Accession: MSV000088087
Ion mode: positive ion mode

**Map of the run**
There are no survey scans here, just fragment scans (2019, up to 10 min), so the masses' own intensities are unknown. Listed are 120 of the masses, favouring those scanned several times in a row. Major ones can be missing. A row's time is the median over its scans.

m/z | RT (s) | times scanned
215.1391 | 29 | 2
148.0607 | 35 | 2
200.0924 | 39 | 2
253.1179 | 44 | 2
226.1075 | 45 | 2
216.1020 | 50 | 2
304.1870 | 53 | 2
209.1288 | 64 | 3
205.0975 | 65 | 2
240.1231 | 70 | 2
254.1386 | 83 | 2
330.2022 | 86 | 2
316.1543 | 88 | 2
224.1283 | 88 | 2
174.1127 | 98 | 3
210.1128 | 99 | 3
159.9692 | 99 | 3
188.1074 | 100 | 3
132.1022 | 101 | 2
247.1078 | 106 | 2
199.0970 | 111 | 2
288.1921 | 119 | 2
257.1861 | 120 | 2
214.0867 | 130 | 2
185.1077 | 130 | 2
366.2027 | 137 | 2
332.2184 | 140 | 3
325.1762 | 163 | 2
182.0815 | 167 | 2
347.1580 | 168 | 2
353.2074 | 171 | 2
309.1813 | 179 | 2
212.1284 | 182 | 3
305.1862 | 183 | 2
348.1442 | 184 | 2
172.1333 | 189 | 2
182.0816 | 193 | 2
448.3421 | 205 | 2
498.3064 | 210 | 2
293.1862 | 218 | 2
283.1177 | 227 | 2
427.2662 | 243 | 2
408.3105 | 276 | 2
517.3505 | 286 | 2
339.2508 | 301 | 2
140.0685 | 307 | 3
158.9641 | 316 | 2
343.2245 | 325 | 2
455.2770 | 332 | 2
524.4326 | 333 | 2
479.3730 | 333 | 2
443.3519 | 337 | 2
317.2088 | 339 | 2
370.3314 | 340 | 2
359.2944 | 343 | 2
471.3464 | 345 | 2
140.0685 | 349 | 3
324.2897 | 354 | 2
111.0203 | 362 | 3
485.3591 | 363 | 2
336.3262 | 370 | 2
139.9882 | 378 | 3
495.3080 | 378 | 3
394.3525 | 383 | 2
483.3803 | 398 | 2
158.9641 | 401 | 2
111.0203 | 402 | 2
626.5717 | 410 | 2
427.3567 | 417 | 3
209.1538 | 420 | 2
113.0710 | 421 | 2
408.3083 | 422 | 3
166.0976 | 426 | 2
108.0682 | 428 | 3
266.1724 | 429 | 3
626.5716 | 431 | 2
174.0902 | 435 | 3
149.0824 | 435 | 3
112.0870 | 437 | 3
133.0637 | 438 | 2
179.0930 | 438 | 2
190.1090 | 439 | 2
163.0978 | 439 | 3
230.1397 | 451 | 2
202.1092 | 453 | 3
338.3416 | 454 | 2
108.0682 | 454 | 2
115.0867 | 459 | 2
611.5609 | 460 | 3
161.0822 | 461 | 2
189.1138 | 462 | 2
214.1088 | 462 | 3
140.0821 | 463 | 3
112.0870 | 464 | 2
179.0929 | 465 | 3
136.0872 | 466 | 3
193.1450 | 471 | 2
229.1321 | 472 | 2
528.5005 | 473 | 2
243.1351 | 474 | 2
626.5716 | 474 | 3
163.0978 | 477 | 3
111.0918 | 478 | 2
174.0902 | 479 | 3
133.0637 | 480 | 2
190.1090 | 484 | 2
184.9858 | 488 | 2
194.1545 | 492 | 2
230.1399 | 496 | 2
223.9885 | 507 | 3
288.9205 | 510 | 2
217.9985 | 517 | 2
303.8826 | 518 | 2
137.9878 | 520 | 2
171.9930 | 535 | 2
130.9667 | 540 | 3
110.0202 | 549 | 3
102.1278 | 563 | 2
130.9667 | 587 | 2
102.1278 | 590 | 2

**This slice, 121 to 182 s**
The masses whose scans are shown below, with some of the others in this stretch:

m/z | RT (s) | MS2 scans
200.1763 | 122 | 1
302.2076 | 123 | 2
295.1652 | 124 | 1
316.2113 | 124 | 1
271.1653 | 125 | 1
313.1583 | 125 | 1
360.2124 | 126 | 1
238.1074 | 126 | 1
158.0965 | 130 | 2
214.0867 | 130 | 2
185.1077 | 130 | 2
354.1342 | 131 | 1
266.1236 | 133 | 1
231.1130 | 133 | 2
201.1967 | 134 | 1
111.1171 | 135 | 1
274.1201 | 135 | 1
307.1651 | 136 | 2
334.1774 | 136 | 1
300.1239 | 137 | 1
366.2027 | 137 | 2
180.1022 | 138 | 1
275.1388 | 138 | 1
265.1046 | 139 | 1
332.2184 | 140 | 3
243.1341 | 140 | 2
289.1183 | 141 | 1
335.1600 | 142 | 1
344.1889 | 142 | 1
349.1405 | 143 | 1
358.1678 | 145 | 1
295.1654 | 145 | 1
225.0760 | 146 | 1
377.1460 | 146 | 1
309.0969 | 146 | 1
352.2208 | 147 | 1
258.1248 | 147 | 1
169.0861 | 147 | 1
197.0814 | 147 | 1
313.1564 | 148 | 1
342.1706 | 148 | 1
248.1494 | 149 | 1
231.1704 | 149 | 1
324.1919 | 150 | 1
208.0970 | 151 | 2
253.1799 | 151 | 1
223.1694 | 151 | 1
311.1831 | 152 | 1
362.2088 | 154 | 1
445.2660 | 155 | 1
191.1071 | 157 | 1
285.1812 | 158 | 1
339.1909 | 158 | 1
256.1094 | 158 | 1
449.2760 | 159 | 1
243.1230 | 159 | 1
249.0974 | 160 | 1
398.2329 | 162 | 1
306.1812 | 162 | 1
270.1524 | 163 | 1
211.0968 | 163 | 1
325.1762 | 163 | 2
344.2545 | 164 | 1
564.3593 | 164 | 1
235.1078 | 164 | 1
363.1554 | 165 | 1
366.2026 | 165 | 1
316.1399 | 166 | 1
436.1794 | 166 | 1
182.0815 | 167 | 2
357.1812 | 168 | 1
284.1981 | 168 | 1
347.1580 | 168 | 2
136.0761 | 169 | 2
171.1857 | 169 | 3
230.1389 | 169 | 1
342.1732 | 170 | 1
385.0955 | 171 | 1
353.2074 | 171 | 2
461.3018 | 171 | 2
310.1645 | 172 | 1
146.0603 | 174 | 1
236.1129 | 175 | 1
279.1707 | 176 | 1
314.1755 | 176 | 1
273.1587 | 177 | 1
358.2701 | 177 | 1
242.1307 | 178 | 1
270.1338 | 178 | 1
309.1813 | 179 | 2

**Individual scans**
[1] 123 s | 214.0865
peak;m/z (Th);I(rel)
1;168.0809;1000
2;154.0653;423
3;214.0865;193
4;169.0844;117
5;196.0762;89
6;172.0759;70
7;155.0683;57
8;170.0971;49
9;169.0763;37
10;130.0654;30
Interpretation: Ion C13H12NO2+, likely [M+H]+ of C13H11NO2; structure open.
Fragment ions:
154.0653 C11H8N+ (C2H4O2 lost)
168.0809 C12H10N+ (CH2O2 lost)
170.0971 C12H12N+ (CO2 lost)
172.0759 C11H10NO+ (C2H2O lost)
196.0762 C13H10NO+ (H2O lost)
214.0865 C13H12NO2+ precursor
Ranked candidates for C13H11NO2 [M+H]+:
5-(1H-indol-3-yl)penta-2,4-dienoic acid, O=C(O)C=CC=Cc1c[nH]c2ccccc12, p=0.07
2-(3H-pyrrolo[1,2-a]indol-3-yl)acetic acid, O=C(O)CC1C=Cn2c1cc1ccccc12, p=0.05
something else, p=0.88

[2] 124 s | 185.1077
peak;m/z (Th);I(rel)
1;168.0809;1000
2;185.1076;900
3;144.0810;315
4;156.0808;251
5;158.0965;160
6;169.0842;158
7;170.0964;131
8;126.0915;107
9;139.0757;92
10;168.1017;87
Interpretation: Composition C12H13N2+; not identified further.
Fragment ions:
144.0810 C10H10N+ (C2H3N lost)
156.0808 C11H10N+ (CH3N lost)
158.0965 C11H12N+ (HCN lost)
168.0809 C12H10N+ (NH3 lost)
185.1076 C12H13N2+ precursor

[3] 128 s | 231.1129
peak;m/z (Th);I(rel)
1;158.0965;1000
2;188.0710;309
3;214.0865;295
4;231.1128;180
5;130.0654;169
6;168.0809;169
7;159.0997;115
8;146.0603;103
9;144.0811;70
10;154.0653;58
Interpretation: Level 2: Tetrahydroharman-3-carboxylic acid | C13H14N2O2 | [M+H]+ | c1cccc2[nH]c3c(c12)CC(C(=O)O)NC3C. Belongs to Alkaloids and derivatives > Harmala alkaloids.
Fragment ions:
130.0654 C9H8N+ indolylmethyl (quinolinium)
144.0811 C10H10N+ (C3H5NO2 lost)
146.0603 C9H8NO+ (C4H7NO lost)
154.0653 C11H8N+ (C2H7NO2 lost)
158.0965 C11H12N+ (C2H3NO2 lost)
168.0809 C12H10N+ (CH5NO2 lost)
188.0710 C11H10NO2+ (C2H5N lost)
214.0865 C13H12NO2+ (NH3 lost)
231.1128 C13H15N2O2+ precursor

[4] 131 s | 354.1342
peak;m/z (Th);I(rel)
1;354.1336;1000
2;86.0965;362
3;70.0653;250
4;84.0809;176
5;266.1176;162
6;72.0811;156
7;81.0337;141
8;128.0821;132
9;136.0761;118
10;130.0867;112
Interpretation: Formula only (level 4): ion C20H20NO5+; adduct uncertain.
Fragment ions:
70.0653 C4H8N+
72.0811 C4H10N+
81.0337 C5H5O+
84.0809 C5H10N+
86.0965 C5H12N+
130.0867 C6H12NO2+
136.0761 C8H10NO+
266.1176 C17H16NO2+ (C3H4O3 lost)
354.1336 C20H20NO5+ precursor

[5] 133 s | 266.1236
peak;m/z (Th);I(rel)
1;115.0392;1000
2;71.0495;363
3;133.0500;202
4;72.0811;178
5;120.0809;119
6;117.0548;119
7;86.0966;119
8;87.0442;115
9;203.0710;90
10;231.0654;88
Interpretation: Best ion formula, uncertain: C10H20NO7+.
Fragment ions:
71.0495 C4H7O+
87.0442 C4H7O2+
115.0392 C5H7O3+
117.0548 C5H9O3+
133.0500 C5H9O4+

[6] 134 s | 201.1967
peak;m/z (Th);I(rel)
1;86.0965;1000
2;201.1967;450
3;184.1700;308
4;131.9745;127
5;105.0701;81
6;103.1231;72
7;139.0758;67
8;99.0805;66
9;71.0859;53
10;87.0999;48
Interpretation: Ion C11H25N2O+, likely [M+H]+ of C11H24N2O; structure open. Likely class: Carboximidic acids and derivatives.
Fragment ions:
71.0859 C5H11+
86.0965 C5H12N+
99.0805 C6H11O+
103.1231 C5H15N2+ (C6H10O lost)
105.0701 C8H9+
184.1700 C11H22NO+ (NH3 lost)
201.1967 C11H25N2O+ precursor
Ranked candidates for C11H24N2O [M+H]+:
N-(5-aminopentyl)-4-methylpentanamide, CC(C)CCC(=O)NCCCCCN (in silico), p=0.12
N-(5-aminopentyl)hexanamide, CCCCCC(=O)NCCCCCN (in silico), p=0.05
something else, p=0.83

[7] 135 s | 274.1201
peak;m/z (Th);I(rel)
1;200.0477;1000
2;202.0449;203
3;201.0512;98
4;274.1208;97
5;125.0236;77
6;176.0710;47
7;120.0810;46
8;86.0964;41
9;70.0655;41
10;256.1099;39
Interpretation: Best ion formula, uncertain: C13H21ClNO3+.
Fragment ions:
70.0655 C4H8N+
86.0964 C5H12N+
120.0810 C8H10N+
125.0236 C6H5O3+
200.0477 C9H11ClNO2+ (C4H10O lost)
274.1208 C13H21ClNO3+ precursor
Ranked candidates for C13H20ClNO3 [M+H]+:
CC(C)(C)NCC(O)c1cc(Cl)c(O)c(CO)c1, p=0.09
CC(C)(C)NCC(O)c1ccc(O)c(CO)c1Cl, p=0.03
something else, p=0.88

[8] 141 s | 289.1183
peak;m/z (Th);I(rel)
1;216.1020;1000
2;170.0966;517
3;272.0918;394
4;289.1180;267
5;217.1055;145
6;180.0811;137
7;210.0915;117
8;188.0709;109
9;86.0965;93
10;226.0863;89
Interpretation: Composition C15H17N2O4+; not identified further. Likely class: Harmala alkaloids.
Fragment ions:
86.0965 C5H12N+
170.0966 C12H12N+
180.0811 C13H10N+
188.0709 C11H10NO2+
210.0915 C14H12NO+ (CH5NO3 lost)
216.1020 C13H14NO2+ (C2H3NO2 lost)
226.0863 C14H12NO2+ (CH5NO2 lost)
272.0918 C15H14NO4+ (NH3 lost)
289.1180 C15H17N2O4+ precursor

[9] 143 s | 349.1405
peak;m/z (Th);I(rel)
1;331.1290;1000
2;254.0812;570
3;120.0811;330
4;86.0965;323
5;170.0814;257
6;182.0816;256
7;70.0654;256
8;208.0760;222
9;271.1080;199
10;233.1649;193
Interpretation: Best ion formula, uncertain: C17H21N2O6+. A better scan would help confirm this.
Fragment ions:
70.0654 C4H8N+
86.0965 C5H12N+
120.0811 C8H10N+
170.0814 C8H12NO3+
182.0816 C9H12NO3+
208.0760 C14H10NO+
233.1649 C14H21N2O+
254.0812 C15H12NO3+
271.1080 C15H15N2O3+ (C2H6O3 lost)
331.1290 C17H19N2O5+ (H2O lost)

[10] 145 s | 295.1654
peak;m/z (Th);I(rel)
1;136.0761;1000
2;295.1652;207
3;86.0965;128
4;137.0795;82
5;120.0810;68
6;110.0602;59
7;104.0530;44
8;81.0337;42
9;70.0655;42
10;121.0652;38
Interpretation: [M+H]+ of C15H22N2O4; probably H-Tyr-Ile-OH, CCC(C)C(NC(=O)C(N)Cc1ccc(O)cc1)C(=O)O or a near isomer. Likely class: Carboxylic acids and derivatives.
Fragment ions:
70.0655 C4H8N+
81.0337 C5H5O+
86.0965 C5H12N+
110.0602 C6H8NO+
120.0810 C8H10N+
136.0761 C8H10NO+
295.1652 C15H23N2O4+ precursor
Ranked candidates for C15H22N2O4 [M+H]+:
H-Tyr-Ile-OH, CCC(C)C(NC(=O)C(N)Cc1ccc(O)cc1)C(=O)O, p=0.16
H-Tyr-Leu-OH, CC(C)CC(NC(=O)C(N)Cc1ccc(O)cc1)C(=O)O, p=0.09
something else, p=0.75

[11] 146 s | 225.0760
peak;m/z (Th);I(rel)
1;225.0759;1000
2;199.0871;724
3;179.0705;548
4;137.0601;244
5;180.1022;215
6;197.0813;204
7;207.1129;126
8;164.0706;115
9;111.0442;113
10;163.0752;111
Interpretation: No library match. No confident formula. Losses from the precursor: CO to 197.0813, CH2O2 to 179.0705. By mass alone: 137.0601 C8H9O2+, 111.0442 C6H7O2+.

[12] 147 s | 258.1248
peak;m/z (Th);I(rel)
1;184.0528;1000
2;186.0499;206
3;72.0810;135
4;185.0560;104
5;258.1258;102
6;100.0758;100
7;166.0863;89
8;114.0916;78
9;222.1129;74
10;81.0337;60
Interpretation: Ion C13H21ClNO2+, likely [M+H]+ of C13H20ClNO2; structure open.
Fragment ions:
72.0810 C4H10N+
81.0337 C5H5O+
100.0758 C5H10NO+
114.0916 C6H12NO+
166.0863 C9H12NO2+ (C4H9Cl lost)
184.0528 C9H11ClNO+ (C4H10O lost)
258.1258 C13H21ClNO2+ precursor
Ranked candidates for C13H20ClNO2 [M+H]+:
CC(NC(C)(C)C)C(O)c1ccc(O)c(Cl)c1, p=0.45
something else, p=0.55

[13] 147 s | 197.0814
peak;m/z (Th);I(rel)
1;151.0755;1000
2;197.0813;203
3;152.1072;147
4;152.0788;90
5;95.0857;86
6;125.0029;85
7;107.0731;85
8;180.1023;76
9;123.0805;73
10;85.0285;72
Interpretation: Composition C10H13O4+; not identified further.
Fragment ions:
85.0285 C4H5O2+
95.0857 C7H11+
123.0805 C8H11O+ (C2H2O3 lost)
151.0755 C9H11O2+ (CH2O2 lost)
197.0813 C10H13O4+ precursor

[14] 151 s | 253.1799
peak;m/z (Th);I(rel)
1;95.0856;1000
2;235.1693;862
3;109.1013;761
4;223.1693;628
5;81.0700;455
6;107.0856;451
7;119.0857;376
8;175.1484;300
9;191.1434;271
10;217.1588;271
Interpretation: Composition C15H25O3+; not identified further.
Fragment ions:
81.0700 C6H9+
95.0856 C7H11+
107.0856 C8H11+
109.1013 C8H13+
119.0857 C9H11+
175.1484 C13H19+ (C2H6O3 lost)
191.1434 C13H19O+ (C2H6O2 lost)
217.1588 C15H21O+ (2 H2O lost)
223.1693 C14H23O2+ (CH2O lost)
235.1693 C15H23O2+ (H2O lost)

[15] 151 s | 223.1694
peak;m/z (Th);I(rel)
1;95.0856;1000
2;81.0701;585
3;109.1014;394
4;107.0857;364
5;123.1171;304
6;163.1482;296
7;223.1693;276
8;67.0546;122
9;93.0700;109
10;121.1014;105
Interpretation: Composition C14H23O2+; not identified further.
Fragment ions:
67.0546 C5H7+
81.0701 C6H9+
93.0700 C7H9+
95.0856 C7H11+
107.0857 C8H11+
109.1014 C8H13+
121.1014 C9H13+
123.1171 C9H15+
163.1482 C12H19+ (C2H4O2 lost)
223.1693 C14H23O2+ precursor

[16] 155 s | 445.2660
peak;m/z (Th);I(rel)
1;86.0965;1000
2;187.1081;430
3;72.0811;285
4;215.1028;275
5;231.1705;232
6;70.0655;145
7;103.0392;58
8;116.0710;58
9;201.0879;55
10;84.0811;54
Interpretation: Ion C20H37N4O7+, likely [M+H]+ of C20H36N4O7; structure open. Likely class: Polypeptides.
Fragment ions:
70.0655 C4H8N+
72.0811 C4H10N+
84.0811 C5H10N+
86.0965 C5H12N+
103.0392 C4H7O3+
116.0710 C5H10NO2+
187.1081 C8H15N2O3+
201.0879 C8H13N2O4+
215.1028 C9H15N2O4+
231.1705 C11H23N2O3+
Ranked candidates for C20H36N4O7 [M+H]+:
CC(C)CC(NC(=O)C(NC(=O)C(N)CC(=O)O)C(C)C)C(=O)NC(C(=O)O)C(C)C (in silico), p=0.16
CCC(C)C(NC(=O)C(NC(=O)C(N)CC(=O)O)C(C)C)C(=O)NC(C(=O)O)C(C)C (in silico), p=0.03
something else, p=0.81

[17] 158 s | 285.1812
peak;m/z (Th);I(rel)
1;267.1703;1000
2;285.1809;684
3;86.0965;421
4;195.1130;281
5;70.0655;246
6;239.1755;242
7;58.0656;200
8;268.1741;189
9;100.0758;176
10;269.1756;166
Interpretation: Best ion formula, uncertain: C14H25N2O4+.
Fragment ions:
58.0656 C3H8N+
70.0655 C4H8N+
86.0965 C5H12N+
100.0758 C5H10NO+
195.1130 C10H15N2O2+ (C4H10O2 lost)
239.1755 C13H23N2O2+ (CH2O2 lost)
267.1703 C14H23N2O3+ (H2O lost)
285.1809 C14H25N2O4+ precursor

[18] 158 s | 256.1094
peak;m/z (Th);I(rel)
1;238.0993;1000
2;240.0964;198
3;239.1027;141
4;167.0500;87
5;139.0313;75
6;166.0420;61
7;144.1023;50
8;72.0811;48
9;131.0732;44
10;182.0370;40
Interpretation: [M+H]+ of C13H18ClNO2. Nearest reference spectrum Radafaxine, CC1NC(C)(C)COC1(O)c1cccc(Cl)c1; the fit is partial, so an isomer is as likely. Ambiguous: hydroxybupropion (CC(NC(C)(C)CO)C(=O)c1cccc(Cl)c1) fits too. Class: Oxazinanes.
Fragment ions:
72.0811 C4H10N+
139.0313 C8H8Cl+
166.0420 C9H9ClN+ (C4H10O2 lost)
182.0370 C9H9ClNO+ (C4H10O lost)
238.0993 C13H17ClNO+ (H2O lost)

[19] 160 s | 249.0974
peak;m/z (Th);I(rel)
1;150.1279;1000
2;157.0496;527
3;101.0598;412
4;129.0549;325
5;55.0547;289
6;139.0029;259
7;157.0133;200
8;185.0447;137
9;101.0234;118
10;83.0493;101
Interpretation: Ion C10H17O7+, likely [M+H]+ of C10H16O7; structure open.
Fragment ions:
55.0547 C4H7+
83.0493 C5H7O+
101.0234 C4H5O3+
101.0598 C5H9O2+
129.0549 C6H9O3+
157.0496 C7H9O4+ (C3H8O3 lost)
185.0447 C8H9O5+

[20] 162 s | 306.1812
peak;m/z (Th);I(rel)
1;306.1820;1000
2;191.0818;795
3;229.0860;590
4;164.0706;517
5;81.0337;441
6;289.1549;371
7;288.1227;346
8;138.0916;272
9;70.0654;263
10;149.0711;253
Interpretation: Best ion formula, uncertain: C16H24N3O3+.
Fragment ions:
70.0654 C4H8N+
81.0337 C5H5O+
138.0916 C8H12NO+
149.0711 C8H9N2O+
164.0706 C9H10NO2+
191.0818 C10H11N2O2+
289.1549 C16H21N2O3+ (NH3 lost)
306.1820 C16H24N3O3+ precursor

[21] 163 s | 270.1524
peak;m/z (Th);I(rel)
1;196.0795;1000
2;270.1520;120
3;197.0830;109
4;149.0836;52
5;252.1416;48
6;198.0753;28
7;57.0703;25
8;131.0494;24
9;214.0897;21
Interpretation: Ion C14H24NO2S+, likely [M+H]+ of C14H23NO2S; structure open.
Fragment ions:
196.0795 C10H14NOS+ (C4H10O lost)
252.1416 C14H22NOS+ (H2O lost)
270.1520 C14H24NO2S+ precursor
Ranked candidates for C14H23NO2S [M+H]+:
CSc1cc(C(O)C(C)NC(C)(C)C)ccc1O (in silico), p=0.13
something else, p=0.87

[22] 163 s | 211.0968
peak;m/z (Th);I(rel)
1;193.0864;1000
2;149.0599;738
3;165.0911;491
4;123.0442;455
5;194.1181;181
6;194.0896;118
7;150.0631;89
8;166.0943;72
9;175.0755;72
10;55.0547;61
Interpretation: Ion C11H15O4+, likely [M+H]+ of C11H14O4; structure open.
Fragment ions:
55.0547 C4H7+
123.0442 C7H7O2+ (C4H8O2 lost)
149.0599 C9H9O2+ (C2H6O2 lost)
165.0911 C10H13O2+ (CH2O2 lost)
175.0755 C11H11O2+ (2 H2O lost)
193.0864 C11H13O3+ (H2O lost)
Ranked candidates for C11H14O4 [M+H]+:
O=C(O)CCCCc1cc(O)cc(O)c1, p=0.42
5-34DiHydroxyPhenylValeric acid, O=C(O)CCCCc1ccc(O)c(O)c1, p=0.08
something else, p=0.50

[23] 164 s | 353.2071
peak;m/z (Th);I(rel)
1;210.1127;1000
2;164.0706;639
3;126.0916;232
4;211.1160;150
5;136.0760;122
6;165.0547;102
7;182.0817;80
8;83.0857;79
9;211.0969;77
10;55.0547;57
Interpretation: Best formula C18H28N2O5 as [M+H]+; not identified further.
Fragment ions:
55.0547 C4H7+
83.0857 C6H11+
126.0916 C7H12NO+
136.0760 C8H10NO+
164.0706 C9H10NO2+
165.0547 C9H9O3+
182.0817 C9H12NO3+
210.1127 C11H16NO3+
211.0969 C11H15O4+

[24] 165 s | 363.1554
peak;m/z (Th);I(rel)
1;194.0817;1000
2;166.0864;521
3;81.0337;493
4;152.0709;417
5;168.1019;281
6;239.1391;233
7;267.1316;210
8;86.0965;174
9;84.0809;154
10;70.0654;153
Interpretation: Best ion formula, uncertain: C18H23N2O6+.
Fragment ions:
70.0654 C4H8N+
81.0337 C5H5O+
84.0809 C5H10N+
86.0965 C5H12N+
152.0709 C8H10NO2+
166.0864 C9H12NO2+
168.1019 C9H14NO2+
194.0817 C10H12NO3+
239.1391 C12H19N2O3+

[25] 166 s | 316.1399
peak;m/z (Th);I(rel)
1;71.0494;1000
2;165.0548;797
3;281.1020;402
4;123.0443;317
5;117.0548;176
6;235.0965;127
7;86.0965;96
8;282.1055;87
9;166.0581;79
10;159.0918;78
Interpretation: Ion C14H22NO7+, likely [M+NH4]+ of C14H18O7; structure open.
Fragment ions:
71.0494 C4H7O+
117.0548 C5H9O3+
123.0443 C7H7O2+
165.0548 C9H9O3+
235.0965 C13H15O4+
281.1020 C14H17O6+ (H2O + NH3 lost)

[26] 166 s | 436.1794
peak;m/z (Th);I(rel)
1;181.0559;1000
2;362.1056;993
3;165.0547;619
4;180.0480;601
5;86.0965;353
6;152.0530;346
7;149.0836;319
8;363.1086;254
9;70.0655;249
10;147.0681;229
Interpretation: Best ion formula, uncertain: C22H30NO6S+.
Fragment ions:
70.0655 C4H8N+
86.0965 C5H12N+
147.0681 C9H9NO+•
149.0836 C9H11NO+•
152.0530 C8H10NS+
165.0547 C9H9O3+
180.0480 C9H10NOS+
181.0559 C9H11NOS+•
362.1056 C18H20NO5S+ (C4H10O lost)

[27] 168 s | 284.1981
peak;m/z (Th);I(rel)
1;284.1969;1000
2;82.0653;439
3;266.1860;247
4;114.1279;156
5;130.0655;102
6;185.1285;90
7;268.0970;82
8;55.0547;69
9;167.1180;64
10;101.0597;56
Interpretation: Best ion formula, uncertain: C14H26N3O3+.
Fragment ions:
55.0547 C4H7+
82.0653 C5H8N+
101.0597 C5H9O2+
114.1279 C7H16N+
130.0655 C9H8N+
167.1180 C9H15N2O+
185.1285 C9H17N2O2+ (C5H9NO lost)
266.1860 C14H24N3O2+ (H2O lost)
284.1969 C14H26N3O3+ precursor

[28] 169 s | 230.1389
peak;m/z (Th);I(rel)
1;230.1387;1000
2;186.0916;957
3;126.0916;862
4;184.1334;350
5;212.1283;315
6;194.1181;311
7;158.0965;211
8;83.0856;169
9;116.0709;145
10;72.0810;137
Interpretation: Ion C11H20NO4+, likely [M+H]+ of C11H19NO4; structure open.
Fragment ions:
72.0810 C4H10N+
83.0856 C6H11+
116.0709 C5H10NO2+
126.0916 C7H12NO+
158.0965 C11H12N+
184.1334 C10H18NO2+ (CH2O2 lost)
194.1181 C11H16NO2+ (2 H2O lost)
212.1283 C11H18NO3+ (H2O lost)
230.1387 C11H20NO4+ precursor

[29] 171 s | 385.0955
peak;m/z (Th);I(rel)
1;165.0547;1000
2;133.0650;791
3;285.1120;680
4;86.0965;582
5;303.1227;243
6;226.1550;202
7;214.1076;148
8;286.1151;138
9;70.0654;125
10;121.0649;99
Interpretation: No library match. No confident formula. By mass alone: 121.0649 C8H9O+, 86.0965 C5H12N+, 70.0654 C4H8N+.

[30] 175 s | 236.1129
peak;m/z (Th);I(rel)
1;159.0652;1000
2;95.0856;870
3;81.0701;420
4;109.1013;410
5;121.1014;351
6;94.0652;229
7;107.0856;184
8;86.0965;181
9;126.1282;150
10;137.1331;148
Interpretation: Best ion formula, uncertain: C9H18NO6+.
Fragment ions:
81.0701 C6H9+
86.0965 C5H12N+
94.0652 C6H8N+
95.0856 C7H11+
107.0856 C8H11+
109.1013 C8H13+
159.0652 C7H11O4+ (C2H7NO2 lost)

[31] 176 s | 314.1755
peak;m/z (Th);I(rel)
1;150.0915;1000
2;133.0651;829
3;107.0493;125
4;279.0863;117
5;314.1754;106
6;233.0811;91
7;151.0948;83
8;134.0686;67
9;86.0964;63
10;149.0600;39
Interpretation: Best ion formula, uncertain: C19H24NO3+.
Fragment ions:
86.0964 C5H12N+
107.0493 C7H7O+
133.0651 C9H9O+
150.0915 C9H12NO+
314.1754 C19H24NO3+ precursor

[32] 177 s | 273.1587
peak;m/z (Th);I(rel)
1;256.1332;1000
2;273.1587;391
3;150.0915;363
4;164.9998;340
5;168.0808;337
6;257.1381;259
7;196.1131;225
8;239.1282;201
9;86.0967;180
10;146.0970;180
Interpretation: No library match. No confident formula. Losses from the precursor: NH3 to 256.1332. By mass alone: 150.0915 C9H12NO+, 146.0970 C10H12N+, 86.0967 C5H12N+.

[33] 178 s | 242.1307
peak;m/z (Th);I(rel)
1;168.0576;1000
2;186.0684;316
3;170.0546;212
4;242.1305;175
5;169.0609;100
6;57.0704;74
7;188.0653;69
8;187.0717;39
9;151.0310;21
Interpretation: Best structure, with high confidence: threo-Dihydrobupropion, CC(NC(C)(C)C)C(O)c1cccc(Cl)c1 (C13H20ClNO, [M+H]+). Likely class: Benzene and substituted derivatives.
Fragment ions:
57.0704 C4H9+
168.0576 C9H11ClN+ (C4H10O lost)
186.0684 C9H13ClNO+ (C4H8 lost)
242.1305 C13H21ClNO+ precursor
Ranked candidates for C13H20ClNO [M+H]+:
threo-Dihydrobupropion, CC(NC(C)(C)C)C(O)c1cccc(Cl)c1, p=0.96
something else, p=0.04

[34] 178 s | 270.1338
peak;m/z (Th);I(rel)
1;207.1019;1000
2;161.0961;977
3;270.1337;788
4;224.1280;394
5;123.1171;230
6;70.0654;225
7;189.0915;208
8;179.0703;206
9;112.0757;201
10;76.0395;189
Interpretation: Best ion formula, uncertain: C13H20NO5+.
Fragment ions:
70.0654 C4H8N+
76.0395 C2H6NO2+
112.0757 C6H10NO+
123.1171 C9H15+
161.0961 C11H13O+
179.0703 C10H11O3+ (C3H9NO2 lost)
189.0915 C12H13O2+
207.1019 C12H15O3+ (CH5NO2 lost)
224.1280 C12H18NO3+ (CH2O2 lost)
270.1337 C13H20NO5+ precursor

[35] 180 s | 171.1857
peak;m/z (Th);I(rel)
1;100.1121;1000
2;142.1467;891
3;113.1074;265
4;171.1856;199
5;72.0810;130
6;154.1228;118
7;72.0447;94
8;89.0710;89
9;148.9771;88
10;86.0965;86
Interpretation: Ion C10H23N2+, likely [M+H]+ of C10H22N2; structure open.
Fragment ions:
72.0810 C4H10N+ (C6H13N lost)
86.0965 C5H12N+ (C5H11N lost)
100.1121 C6H14N+ (C4H9N lost)
113.1074 C6H13N2+ (C4H10 lost)
171.1856 C10H23N2+ precursor
Ranked candidates for C10H22N2 [M+H]+:
N,N,N',N'-tetraethylethene-1,2-diamine, CCN(C=CN(CC)CC)CC, p=0.15
something else, p=0.85

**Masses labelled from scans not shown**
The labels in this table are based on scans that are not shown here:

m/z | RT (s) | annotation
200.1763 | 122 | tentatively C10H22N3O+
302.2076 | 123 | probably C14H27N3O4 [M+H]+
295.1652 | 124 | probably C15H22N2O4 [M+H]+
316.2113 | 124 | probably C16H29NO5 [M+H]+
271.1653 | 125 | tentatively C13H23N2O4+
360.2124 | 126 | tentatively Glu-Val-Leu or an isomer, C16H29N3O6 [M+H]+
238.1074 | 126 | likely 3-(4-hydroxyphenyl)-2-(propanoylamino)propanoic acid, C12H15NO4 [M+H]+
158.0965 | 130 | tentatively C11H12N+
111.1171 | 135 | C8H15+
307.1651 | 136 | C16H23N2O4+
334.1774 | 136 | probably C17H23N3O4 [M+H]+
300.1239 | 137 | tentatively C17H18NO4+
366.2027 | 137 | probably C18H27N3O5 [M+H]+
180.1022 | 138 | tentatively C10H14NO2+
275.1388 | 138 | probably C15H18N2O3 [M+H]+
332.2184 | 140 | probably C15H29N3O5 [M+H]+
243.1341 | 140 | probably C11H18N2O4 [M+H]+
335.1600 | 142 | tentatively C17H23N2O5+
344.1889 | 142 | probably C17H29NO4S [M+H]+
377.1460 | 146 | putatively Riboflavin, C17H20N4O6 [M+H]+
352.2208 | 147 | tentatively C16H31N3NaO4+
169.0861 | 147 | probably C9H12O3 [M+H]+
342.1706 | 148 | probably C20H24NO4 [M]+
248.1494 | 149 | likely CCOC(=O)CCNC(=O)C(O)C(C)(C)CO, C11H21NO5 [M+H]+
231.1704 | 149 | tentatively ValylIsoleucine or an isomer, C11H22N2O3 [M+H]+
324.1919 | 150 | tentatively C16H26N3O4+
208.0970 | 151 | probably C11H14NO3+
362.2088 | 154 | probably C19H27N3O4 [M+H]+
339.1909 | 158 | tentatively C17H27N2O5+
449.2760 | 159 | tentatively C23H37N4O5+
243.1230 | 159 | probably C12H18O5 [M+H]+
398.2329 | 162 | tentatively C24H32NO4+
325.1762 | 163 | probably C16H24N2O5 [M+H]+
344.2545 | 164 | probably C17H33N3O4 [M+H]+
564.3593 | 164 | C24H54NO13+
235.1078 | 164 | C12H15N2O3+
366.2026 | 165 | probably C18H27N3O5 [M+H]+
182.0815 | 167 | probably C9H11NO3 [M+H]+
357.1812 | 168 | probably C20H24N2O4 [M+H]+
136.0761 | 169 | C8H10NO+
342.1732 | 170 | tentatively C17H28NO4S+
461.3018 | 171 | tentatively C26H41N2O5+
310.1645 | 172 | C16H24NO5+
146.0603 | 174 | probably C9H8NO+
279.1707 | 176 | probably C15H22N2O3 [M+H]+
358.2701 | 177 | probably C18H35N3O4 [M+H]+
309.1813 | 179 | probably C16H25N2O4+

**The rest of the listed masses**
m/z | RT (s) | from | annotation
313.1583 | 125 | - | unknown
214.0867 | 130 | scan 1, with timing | probably [M+H-NH3]+ of the molecule that gives 231.1130 (putatively Tetrahydroharman-3-carboxylic acid)
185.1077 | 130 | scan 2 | C12H13N2+
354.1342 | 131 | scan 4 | C20H20NO5+
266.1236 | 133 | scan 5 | tentatively C10H20NO7+
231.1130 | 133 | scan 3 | putatively Tetrahydroharman-3-carboxylic acid, C13H14N2O2 [M+H]+
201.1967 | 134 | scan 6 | probably C11H24N2O [M+H]+
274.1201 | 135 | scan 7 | tentatively C13H21ClNO3+
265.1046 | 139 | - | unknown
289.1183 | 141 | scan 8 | C15H17N2O4+
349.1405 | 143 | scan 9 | tentatively C17H21N2O6+
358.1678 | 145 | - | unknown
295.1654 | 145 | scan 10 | likely H-Tyr-Ile-OH or an isomer, C15H22N2O4 [M+H]+
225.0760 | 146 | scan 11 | unknown
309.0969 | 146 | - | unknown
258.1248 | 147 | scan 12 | probably C13H20ClNO2 [M+H]+
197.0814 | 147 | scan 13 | C10H13O4+
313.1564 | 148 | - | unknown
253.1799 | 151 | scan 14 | C15H25O3+
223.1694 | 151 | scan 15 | C14H23O2+
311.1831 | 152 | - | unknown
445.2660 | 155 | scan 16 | probably C20H36N4O7 [M+H]+
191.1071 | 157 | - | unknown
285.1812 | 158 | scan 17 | tentatively C14H25N2O4+
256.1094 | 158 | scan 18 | tentatively Radafaxine or an isomer, C13H18ClNO2 [M+H]+
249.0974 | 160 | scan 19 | probably C10H16O7 [M+H]+
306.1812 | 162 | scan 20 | tentatively C16H24N3O3+
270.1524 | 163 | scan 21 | probably C14H23NO2S [M+H]+
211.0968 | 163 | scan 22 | probably C11H14O4 [M+H]+
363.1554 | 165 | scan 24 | tentatively C18H23N2O6+
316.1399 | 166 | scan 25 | probably C14H18O7 [M+NH4]+
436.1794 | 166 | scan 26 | tentatively C22H30NO6S+
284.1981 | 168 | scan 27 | tentatively C14H26N3O3+
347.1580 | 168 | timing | probably [M+Na]+ of the molecule that gives 325.1762 (C16H24N2O5)
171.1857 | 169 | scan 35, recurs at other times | probably C10H22N2 [M+H]+ (perhaps background, or a peak's tail)
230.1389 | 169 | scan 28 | probably C11H19NO4 [M+H]+
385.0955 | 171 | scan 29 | unknown
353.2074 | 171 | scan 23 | probably C18H28N2O5 [M+H]+
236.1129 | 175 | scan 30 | tentatively C9H18NO6+
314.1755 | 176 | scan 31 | tentatively C19H24NO3+
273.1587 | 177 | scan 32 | unknown
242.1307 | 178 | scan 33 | threo-Dihydrobupropion, C13H20ClNO [M+H]+
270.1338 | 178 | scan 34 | tentatively C13H20NO5+

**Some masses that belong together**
- At 133 s, 2 masses probably come from one molecule, putatively Tetrahydroharman-3-carboxylic acid (C13H14N2O2): 231.1130 [M+H]+ and 214.0867 [M+H-NH3]+.
- At 163 s, 2 masses probably come from one molecule, C16H24N2O5: 325.1762 [M+H]+ and 347.1580 [M+Na]+.